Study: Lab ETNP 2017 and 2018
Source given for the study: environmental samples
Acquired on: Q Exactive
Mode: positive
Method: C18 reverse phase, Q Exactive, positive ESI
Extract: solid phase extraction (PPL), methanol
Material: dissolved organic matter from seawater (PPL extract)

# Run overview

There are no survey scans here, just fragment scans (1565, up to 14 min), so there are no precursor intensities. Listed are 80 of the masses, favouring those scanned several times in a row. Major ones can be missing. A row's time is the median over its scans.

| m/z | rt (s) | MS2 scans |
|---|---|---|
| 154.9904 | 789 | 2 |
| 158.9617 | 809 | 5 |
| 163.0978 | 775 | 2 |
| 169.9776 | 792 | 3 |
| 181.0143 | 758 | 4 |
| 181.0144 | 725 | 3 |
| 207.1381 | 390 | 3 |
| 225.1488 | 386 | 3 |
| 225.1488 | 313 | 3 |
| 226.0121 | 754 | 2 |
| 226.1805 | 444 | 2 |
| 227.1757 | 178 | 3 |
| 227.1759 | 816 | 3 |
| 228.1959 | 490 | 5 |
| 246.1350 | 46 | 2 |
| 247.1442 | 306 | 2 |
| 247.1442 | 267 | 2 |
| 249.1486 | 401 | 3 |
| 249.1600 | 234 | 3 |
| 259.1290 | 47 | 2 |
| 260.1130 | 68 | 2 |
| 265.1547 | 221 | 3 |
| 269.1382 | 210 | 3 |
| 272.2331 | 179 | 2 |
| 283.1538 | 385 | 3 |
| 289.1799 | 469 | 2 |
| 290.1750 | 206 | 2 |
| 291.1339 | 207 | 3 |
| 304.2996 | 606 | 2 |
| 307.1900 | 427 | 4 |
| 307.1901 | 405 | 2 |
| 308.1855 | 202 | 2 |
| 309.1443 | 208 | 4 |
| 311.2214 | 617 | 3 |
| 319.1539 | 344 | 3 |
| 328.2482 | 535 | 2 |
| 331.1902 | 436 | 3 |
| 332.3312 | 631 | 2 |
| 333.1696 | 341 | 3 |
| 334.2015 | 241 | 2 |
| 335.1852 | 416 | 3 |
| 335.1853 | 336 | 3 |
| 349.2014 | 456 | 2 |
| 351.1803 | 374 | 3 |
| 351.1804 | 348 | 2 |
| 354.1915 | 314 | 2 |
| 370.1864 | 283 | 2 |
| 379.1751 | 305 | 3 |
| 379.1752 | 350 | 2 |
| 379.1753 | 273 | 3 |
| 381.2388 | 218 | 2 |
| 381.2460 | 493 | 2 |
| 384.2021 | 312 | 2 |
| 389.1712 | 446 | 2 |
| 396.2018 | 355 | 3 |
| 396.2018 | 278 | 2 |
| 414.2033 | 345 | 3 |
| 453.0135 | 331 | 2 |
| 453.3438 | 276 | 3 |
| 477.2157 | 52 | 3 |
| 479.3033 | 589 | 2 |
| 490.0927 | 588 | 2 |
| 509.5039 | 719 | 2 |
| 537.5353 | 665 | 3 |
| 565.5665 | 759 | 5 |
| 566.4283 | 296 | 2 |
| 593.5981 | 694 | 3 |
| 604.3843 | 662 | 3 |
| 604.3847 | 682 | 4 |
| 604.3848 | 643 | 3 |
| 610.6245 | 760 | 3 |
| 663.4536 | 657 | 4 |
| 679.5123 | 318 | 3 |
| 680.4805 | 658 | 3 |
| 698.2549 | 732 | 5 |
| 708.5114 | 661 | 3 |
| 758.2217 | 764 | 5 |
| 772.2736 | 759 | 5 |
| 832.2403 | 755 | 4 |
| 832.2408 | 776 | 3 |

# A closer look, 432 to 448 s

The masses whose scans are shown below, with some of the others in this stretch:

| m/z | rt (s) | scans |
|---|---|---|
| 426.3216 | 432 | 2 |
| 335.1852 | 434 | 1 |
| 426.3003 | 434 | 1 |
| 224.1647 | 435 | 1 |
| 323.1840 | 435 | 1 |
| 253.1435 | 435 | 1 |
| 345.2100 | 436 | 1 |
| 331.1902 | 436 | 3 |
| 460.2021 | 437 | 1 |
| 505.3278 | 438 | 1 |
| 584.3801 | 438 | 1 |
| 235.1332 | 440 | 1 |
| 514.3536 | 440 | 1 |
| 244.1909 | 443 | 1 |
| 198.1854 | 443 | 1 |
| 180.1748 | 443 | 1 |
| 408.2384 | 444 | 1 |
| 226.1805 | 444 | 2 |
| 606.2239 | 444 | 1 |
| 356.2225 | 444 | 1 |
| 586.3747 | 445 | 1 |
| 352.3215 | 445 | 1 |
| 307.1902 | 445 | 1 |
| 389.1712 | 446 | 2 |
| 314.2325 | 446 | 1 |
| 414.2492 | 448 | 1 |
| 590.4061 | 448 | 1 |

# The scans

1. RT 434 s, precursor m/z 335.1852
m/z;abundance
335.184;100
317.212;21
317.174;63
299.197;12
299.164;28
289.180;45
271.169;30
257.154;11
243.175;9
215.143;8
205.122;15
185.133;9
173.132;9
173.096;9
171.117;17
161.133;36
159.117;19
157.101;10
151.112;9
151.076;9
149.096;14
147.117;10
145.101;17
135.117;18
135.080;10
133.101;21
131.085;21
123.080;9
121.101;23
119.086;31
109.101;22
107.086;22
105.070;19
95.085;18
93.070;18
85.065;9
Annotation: Composition C19H27O5+; not identified further. (p = 1.00).
Peaks:
  85.065 C5H9O+
  93.070 C7H9+
  95.085 C7H11+
  105.070 C8H9+
  107.086 C8H11+
  109.101 C8H13+
  119.086 C9H11+
  121.101 C9H13+
  123.080 C8H11O+
  131.085 C10H11+
  133.101 C10H13+
  135.080 C9H11O+
  135.117 C10H15+
  145.101 C11H13+ (loss of C8H14O5)
  147.117 C11H15+ (loss of C8H12O5)
  149.096 C10H13O+ (loss of C9H14O4)
  151.076 C9H11O2+ (loss of C10H16O3)
  151.112 C10H15O+ (loss of C9H12O4)
  157.101 C12H13+ (loss of C7H14O5)
  159.117 C12H15+ (loss of C7H12O5)
  161.133 C12H17+ (loss of C7H10O5)
  171.117 C13H15+ (loss of C6H12O5)
  173.096 C12H13O+ (loss of C7H14O4)
  173.132 C13H17+ (loss of C6H10O5)
  185.133 C14H17+ (loss of C5H10O5)
  205.122 C13H17O2+ (loss of C6H10O3)
  215.143 C15H19O+ (loss of C4H8O4)
  243.175 C17H23O+ (loss of C2H4O4)
  257.154 C17H21O2+ (loss of C2H6O3)
  271.169 C18H23O2+ (loss of CH2O2 + H2O)
  289.180 C18H25O3+ (loss of CH2O2)
  299.164 C19H23O3+ (loss of 2 H2O)
  317.174 C19H25O4+ (loss of H2O)
  335.184 C19H27O5+ precursor

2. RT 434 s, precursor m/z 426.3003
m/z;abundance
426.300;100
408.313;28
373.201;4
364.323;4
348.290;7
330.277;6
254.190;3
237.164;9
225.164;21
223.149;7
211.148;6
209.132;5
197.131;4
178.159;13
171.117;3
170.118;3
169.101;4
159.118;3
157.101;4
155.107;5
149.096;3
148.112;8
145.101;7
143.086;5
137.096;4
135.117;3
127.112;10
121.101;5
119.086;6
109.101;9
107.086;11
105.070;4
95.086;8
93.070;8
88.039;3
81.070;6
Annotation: Best ion formula, uncertain: C27H40NO3+. This spectrum alone may not be enough to confirm it. (p = 0.72).
Peaks:
  81.070 C6H9+
  88.039 C3H6NO2+
  93.070 C7H9+
  95.086 C7H11+
  105.070 C8H9+
  107.086 C8H11+
  109.101 C8H13+
  119.086 C9H11+
  121.101 C9H13+
  127.112 C8H15O+
  135.117 C10H15+
  137.096 C9H13O+
  143.086 C11H11+
  145.101 C11H13+
  148.112 C10H14N+
  149.096 C10H13O+
  155.107 C9H15O2+
  157.101 C12H13+
  159.118 C12H15+
  169.101 C13H13+
  170.118 C9H16NO2+
  171.117 C13H15+
  178.159 C12H20N+
  209.132 C16H17+
  211.148 C16H19+
  223.149 C17H19+
  225.164 C17H21+
  237.164 C18H21+ (loss of C9H19NO3)
  254.190 C18H24N+ (loss of C9H16O3)
  426.300 C27H40NO3+ precursor

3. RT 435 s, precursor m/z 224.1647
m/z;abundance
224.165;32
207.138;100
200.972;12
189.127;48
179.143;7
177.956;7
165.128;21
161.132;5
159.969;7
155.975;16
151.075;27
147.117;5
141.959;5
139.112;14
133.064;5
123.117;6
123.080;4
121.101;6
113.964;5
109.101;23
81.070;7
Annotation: Composition C13H22NO2+; not identified further. (p = 0.99).
Peaks:
  81.070 C6H9+ (loss of C7H13NO2)
  109.101 C8H13+ (loss of C5H9NO2)
  121.101 C9H13+ (loss of C4H9NO2)
  123.080 C8H11O+ (loss of C5H11NO)
  123.117 C9H15+ (loss of C4H7NO2)
  139.112 C9H15O+ (loss of C4H7NO)
  147.117 C11H15+ (loss of C2H7NO2)
  151.075 C9H11O2+ (loss of C4H11N)
  161.132 C12H17+ (loss of CH5NO2)
  165.128 C11H17O+ (loss of C2H5NO)
  179.143 C12H19O+ (loss of CH3NO)
  189.127 C13H17O+ (loss of H2O + NH3)
  207.138 C13H19O2+ (loss of NH3)
  224.165 C13H22NO2+ precursor

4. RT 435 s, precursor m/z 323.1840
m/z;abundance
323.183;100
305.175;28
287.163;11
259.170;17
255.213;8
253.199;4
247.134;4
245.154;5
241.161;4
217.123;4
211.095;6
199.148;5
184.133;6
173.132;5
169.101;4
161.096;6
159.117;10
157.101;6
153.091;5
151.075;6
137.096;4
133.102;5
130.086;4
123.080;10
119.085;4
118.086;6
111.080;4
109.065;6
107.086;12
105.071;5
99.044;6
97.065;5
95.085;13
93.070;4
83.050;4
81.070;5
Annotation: Losses from the precursor: 2 H2O to 287.163. Fragments with one fitting formula: 173.132 C13H17+, 169.101 C13H13+, 159.117 C12H15+, 157.101 C12H13+, 153.091 C9H13O2+, 151.075 C9H11O2+, 137.096 C9H13O+, 133.102 C10H13+, 130.086 C6H12NO2+, 123.080 C8H11O+, 119.085 C9H11+, 118.086 C5H12NO2+, 111.080 C7H11O+, 109.065 C7H9O+, 107.086 C8H11+, 99.044 C5H7O2+, 97.065 C6H9O+, 95.085 C7H11+, 93.070 C7H9+, 83.050 C5H7O+, 81.070 C6H9+.

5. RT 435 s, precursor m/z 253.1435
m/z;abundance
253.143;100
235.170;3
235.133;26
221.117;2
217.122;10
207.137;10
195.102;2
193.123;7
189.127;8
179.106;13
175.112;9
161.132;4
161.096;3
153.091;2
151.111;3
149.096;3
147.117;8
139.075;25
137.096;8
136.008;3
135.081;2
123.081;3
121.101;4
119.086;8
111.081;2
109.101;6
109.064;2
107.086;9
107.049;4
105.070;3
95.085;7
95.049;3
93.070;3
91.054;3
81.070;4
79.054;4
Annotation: C14H21O4+; most likely C14H20O4 as [M+H]+. No structure assigned. (p = 0.84).
Peaks:
  79.054 C6H7+ (loss of C8H14O4)
  81.070 C6H9+ (loss of C8H12O4)
  91.054 C7H7+ (loss of C7H14O4)
  93.070 C7H9+ (loss of C7H12O4)
  95.049 C6H7O+ (loss of C8H14O3)
  95.085 C7H11+ (loss of C7H10O4)
  105.070 C8H9+ (loss of C6H12O4)
  107.049 C7H7O+ (loss of C7H14O3)
  107.086 C8H11+ (loss of C6H10O4)
  109.064 C7H9O+ (loss of C7H12O3)
  109.101 C8H13+ (loss of C6H8O4)
  111.081 C7H11O+ (loss of C7H10O3)
  119.086 C9H11+ (loss of C5H10O4)
  121.101 C9H13+ (loss of C5H8O4)
  123.081 C8H11O+ (loss of C6H10O3)
  135.081 C9H11O+ (loss of C5H10O3)
  137.096 C9H13O+ (loss of C5H8O3)
  139.075 C8H11O2+ (loss of C6H10O2)
  147.117 C11H15+ (loss of C3H6O4)
  149.096 C10H13O+ (loss of C4H8O3)
  151.111 C10H15O+ (loss of C4H6O3)
  153.091 C9H13O2+ (loss of C5H8O2)
  161.096 C11H13O+ (loss of C3H8O3)
  161.132 C12H17+ (loss of C2H4O4)
  175.112 C12H15O+ (loss of C2H6O3)
  179.106 C11H15O2+ (loss of C3H6O2)
  189.127 C13H17O+ (loss of CH2O2 + H2O)
  193.123 C12H17O2+ (loss of C2H4O2)
  195.102 C11H15O3+ (loss of C3H6O)
  207.137 C13H19O2+ (loss of CH2O2)
  217.122 C14H17O2+ (loss of 2 H2O)
  221.117 C13H17O3+ (loss of CH4O)
  235.133 C14H19O3+ (loss of H2O)
  253.143 C14H21O4+ precursor

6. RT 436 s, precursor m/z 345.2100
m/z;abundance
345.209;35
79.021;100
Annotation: Tentative formulas, best first: C18H33O4S+ 0.20.

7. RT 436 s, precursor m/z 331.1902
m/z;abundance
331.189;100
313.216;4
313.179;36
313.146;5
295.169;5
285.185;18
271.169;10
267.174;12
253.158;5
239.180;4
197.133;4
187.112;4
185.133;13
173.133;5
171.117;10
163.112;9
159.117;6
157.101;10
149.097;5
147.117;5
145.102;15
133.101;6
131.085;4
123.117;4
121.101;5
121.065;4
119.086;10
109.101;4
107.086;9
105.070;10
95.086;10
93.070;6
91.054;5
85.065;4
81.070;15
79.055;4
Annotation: Composition C20H27O4+; not identified further. (p = 0.98).
Peaks:
  79.055 C6H7+
  81.070 C6H9+
  85.065 C5H9O+
  91.054 C7H7+
  93.070 C7H9+
  95.086 C7H11+
  105.070 C8H9+
  107.086 C8H11+
  109.101 C8H13+
  119.086 C9H11+
  121.065 C8H9O+
  121.101 C9H13+
  123.117 C9H15+
  131.085 C10H11+
  133.101 C10H13+ (loss of C10H14O4)
  145.102 C11H13+ (loss of C9H14O4)
  147.117 C11H15+ (loss of C9H12O4)
  149.097 C10H13O+ (loss of C10H14O3)
  157.101 C12H13+ (loss of C8H14O4)
  159.117 C12H15+ (loss of C8H12O4)
  163.112 C11H15O+ (loss of C9H12O3)
  171.117 C13H15+ (loss of C7H12O4)
  173.133 C13H17+ (loss of C7H10O4)
  185.133 C14H17+ (loss of C6H10O4)
  187.112 C13H15O+ (loss of C7H12O3)
  197.133 C15H17+ (loss of C5H10O4)
  239.180 C18H23+ (loss of C2H4O4)
  253.158 C18H21O+ (loss of C2H6O3)
  267.174 C19H23O+ (loss of CH2O2 + H2O)
  271.169 C18H23O2+ (loss of C2H4O2)
  285.185 C19H25O2+ (loss of CH2O2)
  295.169 C20H23O2+ (loss of 2 H2O)
  313.179 C20H25O3+ (loss of H2O)
  331.189 C20H27O4+ precursor

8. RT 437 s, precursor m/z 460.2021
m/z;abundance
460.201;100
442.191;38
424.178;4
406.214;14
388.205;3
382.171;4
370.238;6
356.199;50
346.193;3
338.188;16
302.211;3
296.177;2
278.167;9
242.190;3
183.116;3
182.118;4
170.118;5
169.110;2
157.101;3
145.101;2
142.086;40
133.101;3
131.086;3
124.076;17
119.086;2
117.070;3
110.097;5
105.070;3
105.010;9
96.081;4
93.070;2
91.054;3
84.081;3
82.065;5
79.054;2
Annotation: Losses from the precursor: H2O to 442.191. Fragments with one fitting formula: 170.118 C9H16NO2+, 157.101 C12H13+, 142.086 C7H12NO2+, 133.101 C10H13+, 131.086 C10H11+, 124.076 C7H10NO+, 117.070 C9H9+, 110.097 C7H12N+, 105.070 C8H9+, 96.081 C6H10N+, 91.054 C7H7+, 84.081 C5H10N+, 82.065 C5H8N+.

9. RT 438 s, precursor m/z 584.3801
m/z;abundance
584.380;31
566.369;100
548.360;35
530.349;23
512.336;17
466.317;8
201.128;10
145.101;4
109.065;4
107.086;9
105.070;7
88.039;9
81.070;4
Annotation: C31H54NO9+; most likely C31H53NO9 as [M+H]+. No structure assigned. (p = 0.71).
Peaks:
  81.070 C6H9+
  88.039 C3H6NO2+
  105.070 C8H9+
  107.086 C8H11+
  109.065 C7H9O+
  145.101 C11H13+
  201.128 C14H17O+
  466.317 C26H44NO6+ (loss of C5H10O3)
  512.336 C31H46NO5+
  530.349 C31H48NO6+ (loss of 3 H2O)
  548.360 C31H50NO7+ (loss of 2 H2O)
  566.369 C31H52NO8+ (loss of H2O)
  584.380 C31H54NO9+ precursor

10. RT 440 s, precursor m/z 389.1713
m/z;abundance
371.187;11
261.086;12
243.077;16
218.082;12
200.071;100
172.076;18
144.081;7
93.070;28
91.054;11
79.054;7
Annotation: Fragments with one fitting formula: 144.081 C10H10N+, 93.070 C7H9+, 91.054 C7H7+, 79.054 C6H7+. Tentative formulas, best first: C20H25N2O6+ 0.12.

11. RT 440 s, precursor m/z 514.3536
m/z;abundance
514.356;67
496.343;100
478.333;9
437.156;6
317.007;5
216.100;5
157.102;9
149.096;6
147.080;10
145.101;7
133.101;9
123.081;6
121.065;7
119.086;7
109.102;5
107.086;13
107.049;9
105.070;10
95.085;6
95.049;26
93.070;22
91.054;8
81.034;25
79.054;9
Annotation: Composition C31H48NO5+; not identified further. (p = 1.00).
Peaks:
  79.054 C6H7+
  81.034 C5H5O+
  91.054 C7H7+
  93.070 C7H9+
  95.049 C6H7O+
  95.085 C7H11+
  105.070 C8H9+
  107.049 C7H7O+
  107.086 C8H11+
  109.102 C8H13+
  119.086 C9H11+
  121.065 C8H9O+
  123.081 C8H11O+
  133.101 C10H13+
  145.101 C11H13+
  147.080 C10H11O+
  149.096 C10H13O+
  157.102 C12H13+
  478.333 C31H44NO3+ (loss of 2 H2O)
  496.343 C31H46NO4+ (loss of H2O)
  514.356 C31H48NO5+ precursor

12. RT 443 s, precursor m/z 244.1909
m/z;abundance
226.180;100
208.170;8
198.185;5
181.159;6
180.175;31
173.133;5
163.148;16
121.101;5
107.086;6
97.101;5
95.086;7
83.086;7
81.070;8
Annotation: C13H26NO3+; most likely C13H25NO3 as [M+H]+. No structure assigned. (p = 0.99). Class: Fatty Acyls.
Peaks:
  81.070 C6H9+ (loss of C7H17NO3)
  83.086 C6H11+ (loss of C7H15NO3)
  95.086 C7H11+ (loss of C6H15NO3)
  97.101 C7H13+ (loss of C6H13NO3)
  107.086 C8H11+
  121.101 C9H13+
  163.148 C12H19+
  173.133 C13H17+
  180.175 C12H22N+ (loss of CH2O2 + H2O)
  181.159 C12H21O+ (loss of CH5NO2)
  198.185 C12H24NO+ (loss of CH2O2)
  208.170 C13H22NO+ (loss of 2 H2O)
  226.180 C13H24NO2+ (loss of H2O)
Candidates for C13H25NO3 [M+H]+, with the chance of each:
  13-amino-13-oxotridecanoic acid, NC(=O)CCCCCCCCCCCC(=O)O (in silico) 0.21
  none of these 0.79

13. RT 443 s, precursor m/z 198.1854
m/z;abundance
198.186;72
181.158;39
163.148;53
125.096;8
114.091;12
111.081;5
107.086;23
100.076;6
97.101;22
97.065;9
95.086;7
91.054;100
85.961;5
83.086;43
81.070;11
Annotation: Composition C12H24NO+; not identified further. (p = 0.99).
Peaks:
  81.070 C6H9+ (loss of C6H15NO)
  83.086 C6H11+ (loss of C6H13NO)
  91.054 C7H7+
  95.086 C7H11+ (loss of C5H13NO)
  97.065 C6H9O+ (loss of C6H15N)
  97.101 C7H13+ (loss of C5H11NO)
  100.076 C5H10NO+ (loss of C7H14)
  107.086 C8H11+
  111.081 C7H11O+ (loss of C5H13N)
  114.091 C6H12NO+ (loss of C6H12)
  125.096 C8H13O+ (loss of C4H11N)
  163.148 C12H19+ (loss of H2O + NH3)
  181.158 C12H21O+ (loss of NH3)
  198.186 C12H24NO+ precursor

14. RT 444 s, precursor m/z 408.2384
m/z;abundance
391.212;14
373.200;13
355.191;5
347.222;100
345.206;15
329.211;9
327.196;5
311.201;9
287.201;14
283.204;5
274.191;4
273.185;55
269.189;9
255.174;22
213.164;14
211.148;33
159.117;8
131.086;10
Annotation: Composition C22H34NO6+; not identified further. (p = 0.97).
Peaks:
  131.086 C10H11+
  159.117 C12H15+
  211.148 C16H19+ (loss of C6H15NO6)
  213.164 C16H21+ (loss of C6H13NO6)
  255.174 C18H23O+ (loss of C4H11NO5)
  269.189 C19H25O+ (loss of C3H9NO5)
  273.185 C18H25O2+ (loss of C4H9NO4)
  287.201 C19H27O2+ (loss of C3H7NO4)
  311.201 C21H27O2+
  327.196 C21H27O3+
  329.211 C21H29O3+ (loss of CH5NO3)
  345.206 C21H29O4+ (loss of CH5NO2)
  347.222 C21H31O4+ (loss of CH3NO2)
  355.191 C22H27O4+ (loss of 2 H2O + NH3)
  373.200 C22H29O5+ (loss of H2O + NH3)
  391.212 C22H31O6+ (loss of NH3)

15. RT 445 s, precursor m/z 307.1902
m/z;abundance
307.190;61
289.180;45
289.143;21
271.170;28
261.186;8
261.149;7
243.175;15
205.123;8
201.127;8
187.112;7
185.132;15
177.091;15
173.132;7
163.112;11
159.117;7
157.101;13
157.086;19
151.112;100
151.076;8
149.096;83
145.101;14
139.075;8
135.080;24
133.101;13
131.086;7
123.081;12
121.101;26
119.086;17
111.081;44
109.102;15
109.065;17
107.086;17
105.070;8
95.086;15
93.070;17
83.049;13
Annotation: Composition C18H27O4+; not identified further. (p = 1.00).
Peaks:
  83.049 C5H7O+
  93.070 C7H9+
  95.086 C7H11+
  105.070 C8H9+
  107.086 C8H11+
  109.065 C7H9O+ (loss of C11H18O3)
  109.102 C8H13+ (loss of C10H14O4)
  111.081 C7H11O+ (loss of C11H16O3)
  119.086 C9H11+ (loss of C9H16O4)
  121.101 C9H13+ (loss of C9H14O4)
  123.081 C8H11O+ (loss of C10H16O3)
  131.086 C10H11+ (loss of C8H16O4)
  133.101 C10H13+ (loss of C8H14O4)
  135.080 C9H11O+ (loss of C9H16O3)
  139.075 C8H11O2+ (loss of C10H16O2)
  145.101 C11H13+ (loss of C7H14O4)
  149.096 C10H13O+ (loss of C8H14O3)
  151.076 C9H11O2+ (loss of C9H16O2)
  151.112 C10H15O+ (loss of C8H12O3)
  157.086 C8H13O3+ (loss of C10H14O)
  157.101 C12H13+ (loss of C6H14O4)
  159.117 C12H15+ (loss of C6H12O4)
  163.112 C11H15O+ (loss of C7H12O3)
  173.132 C13H17+ (loss of C5H10O4)
  177.091 C11H13O2+ (loss of C7H14O2)
  185.132 C14H17+ (loss of C4H10O4)
  187.112 C13H15O+ (loss of C5H12O3)
  201.127 C14H17O+ (loss of C4H10O3)
  205.123 C13H17O2+ (loss of C5H10O2)
  243.175 C17H23O+ (loss of CH2O2 + H2O)
  261.149 C16H21O3+ (loss of C2H6O)
  261.186 C17H25O2+ (loss of CH2O2)
  271.170 C18H23O2+ (loss of 2 H2O)
  289.180 C18H25O3+ (loss of H2O)
  307.190 C18H27O4+ precursor

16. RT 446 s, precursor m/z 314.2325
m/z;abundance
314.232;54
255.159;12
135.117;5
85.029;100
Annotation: acylcarnitine; CAR 10:1; C17H31NO4; [M+H]+.
Peaks:
  85.029 C4H5O2+
  135.117 C10H15+ (loss of C7H17NO4)
  255.159 C14H23O4+ (loss of C3H9N)
  314.232 C17H32NO4+ precursor

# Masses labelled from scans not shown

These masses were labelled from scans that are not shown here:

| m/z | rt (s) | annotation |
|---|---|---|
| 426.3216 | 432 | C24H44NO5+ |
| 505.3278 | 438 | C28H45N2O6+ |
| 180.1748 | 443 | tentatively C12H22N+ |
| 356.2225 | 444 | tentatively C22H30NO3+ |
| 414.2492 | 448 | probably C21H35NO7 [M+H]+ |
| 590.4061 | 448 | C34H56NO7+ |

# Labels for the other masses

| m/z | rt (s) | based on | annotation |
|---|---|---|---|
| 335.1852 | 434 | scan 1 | C19H27O5+ |
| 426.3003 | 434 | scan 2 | tentatively C27H40NO3+ |
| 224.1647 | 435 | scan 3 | C13H22NO2+ |
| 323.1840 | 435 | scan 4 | not assigned |
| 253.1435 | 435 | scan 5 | probably C14H20O4 [M+H]+ |
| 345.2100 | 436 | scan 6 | not assigned |
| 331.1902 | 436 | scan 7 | C20H27O4+ |
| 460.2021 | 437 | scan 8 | not assigned |
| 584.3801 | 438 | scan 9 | probably C31H53NO9 [M+H]+ |
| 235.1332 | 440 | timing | probably [M+H-H2O]+ of the molecule that gives 253.1435 (C14H20O4) |
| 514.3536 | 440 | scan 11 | C31H48NO5+ |
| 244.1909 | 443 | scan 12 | probably C13H25NO3 [M+H]+ |
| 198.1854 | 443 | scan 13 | C12H24NO+ |
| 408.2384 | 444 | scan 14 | C22H34NO6+ |
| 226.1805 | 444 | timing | probably [M+H-H2O]+ of the molecule that gives 244.1909 (C13H25NO3) |
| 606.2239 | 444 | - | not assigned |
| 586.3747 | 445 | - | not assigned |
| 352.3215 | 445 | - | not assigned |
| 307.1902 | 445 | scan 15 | C18H27O4+ |
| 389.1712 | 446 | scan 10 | not assigned |
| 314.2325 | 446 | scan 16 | CAR 10:1, C17H31NO4 [M+H]+ |

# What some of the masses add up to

- At 435 s, 2 masses probably come from one molecule, C14H20O4: 253.1435 [M+H]+ and 235.1332 [M+H-H2O]+.
- At 443 s, 2 masses probably come from one molecule, C13H25NO3: 244.1909 [M+H]+ and 226.1805 [M+H-H2O]+.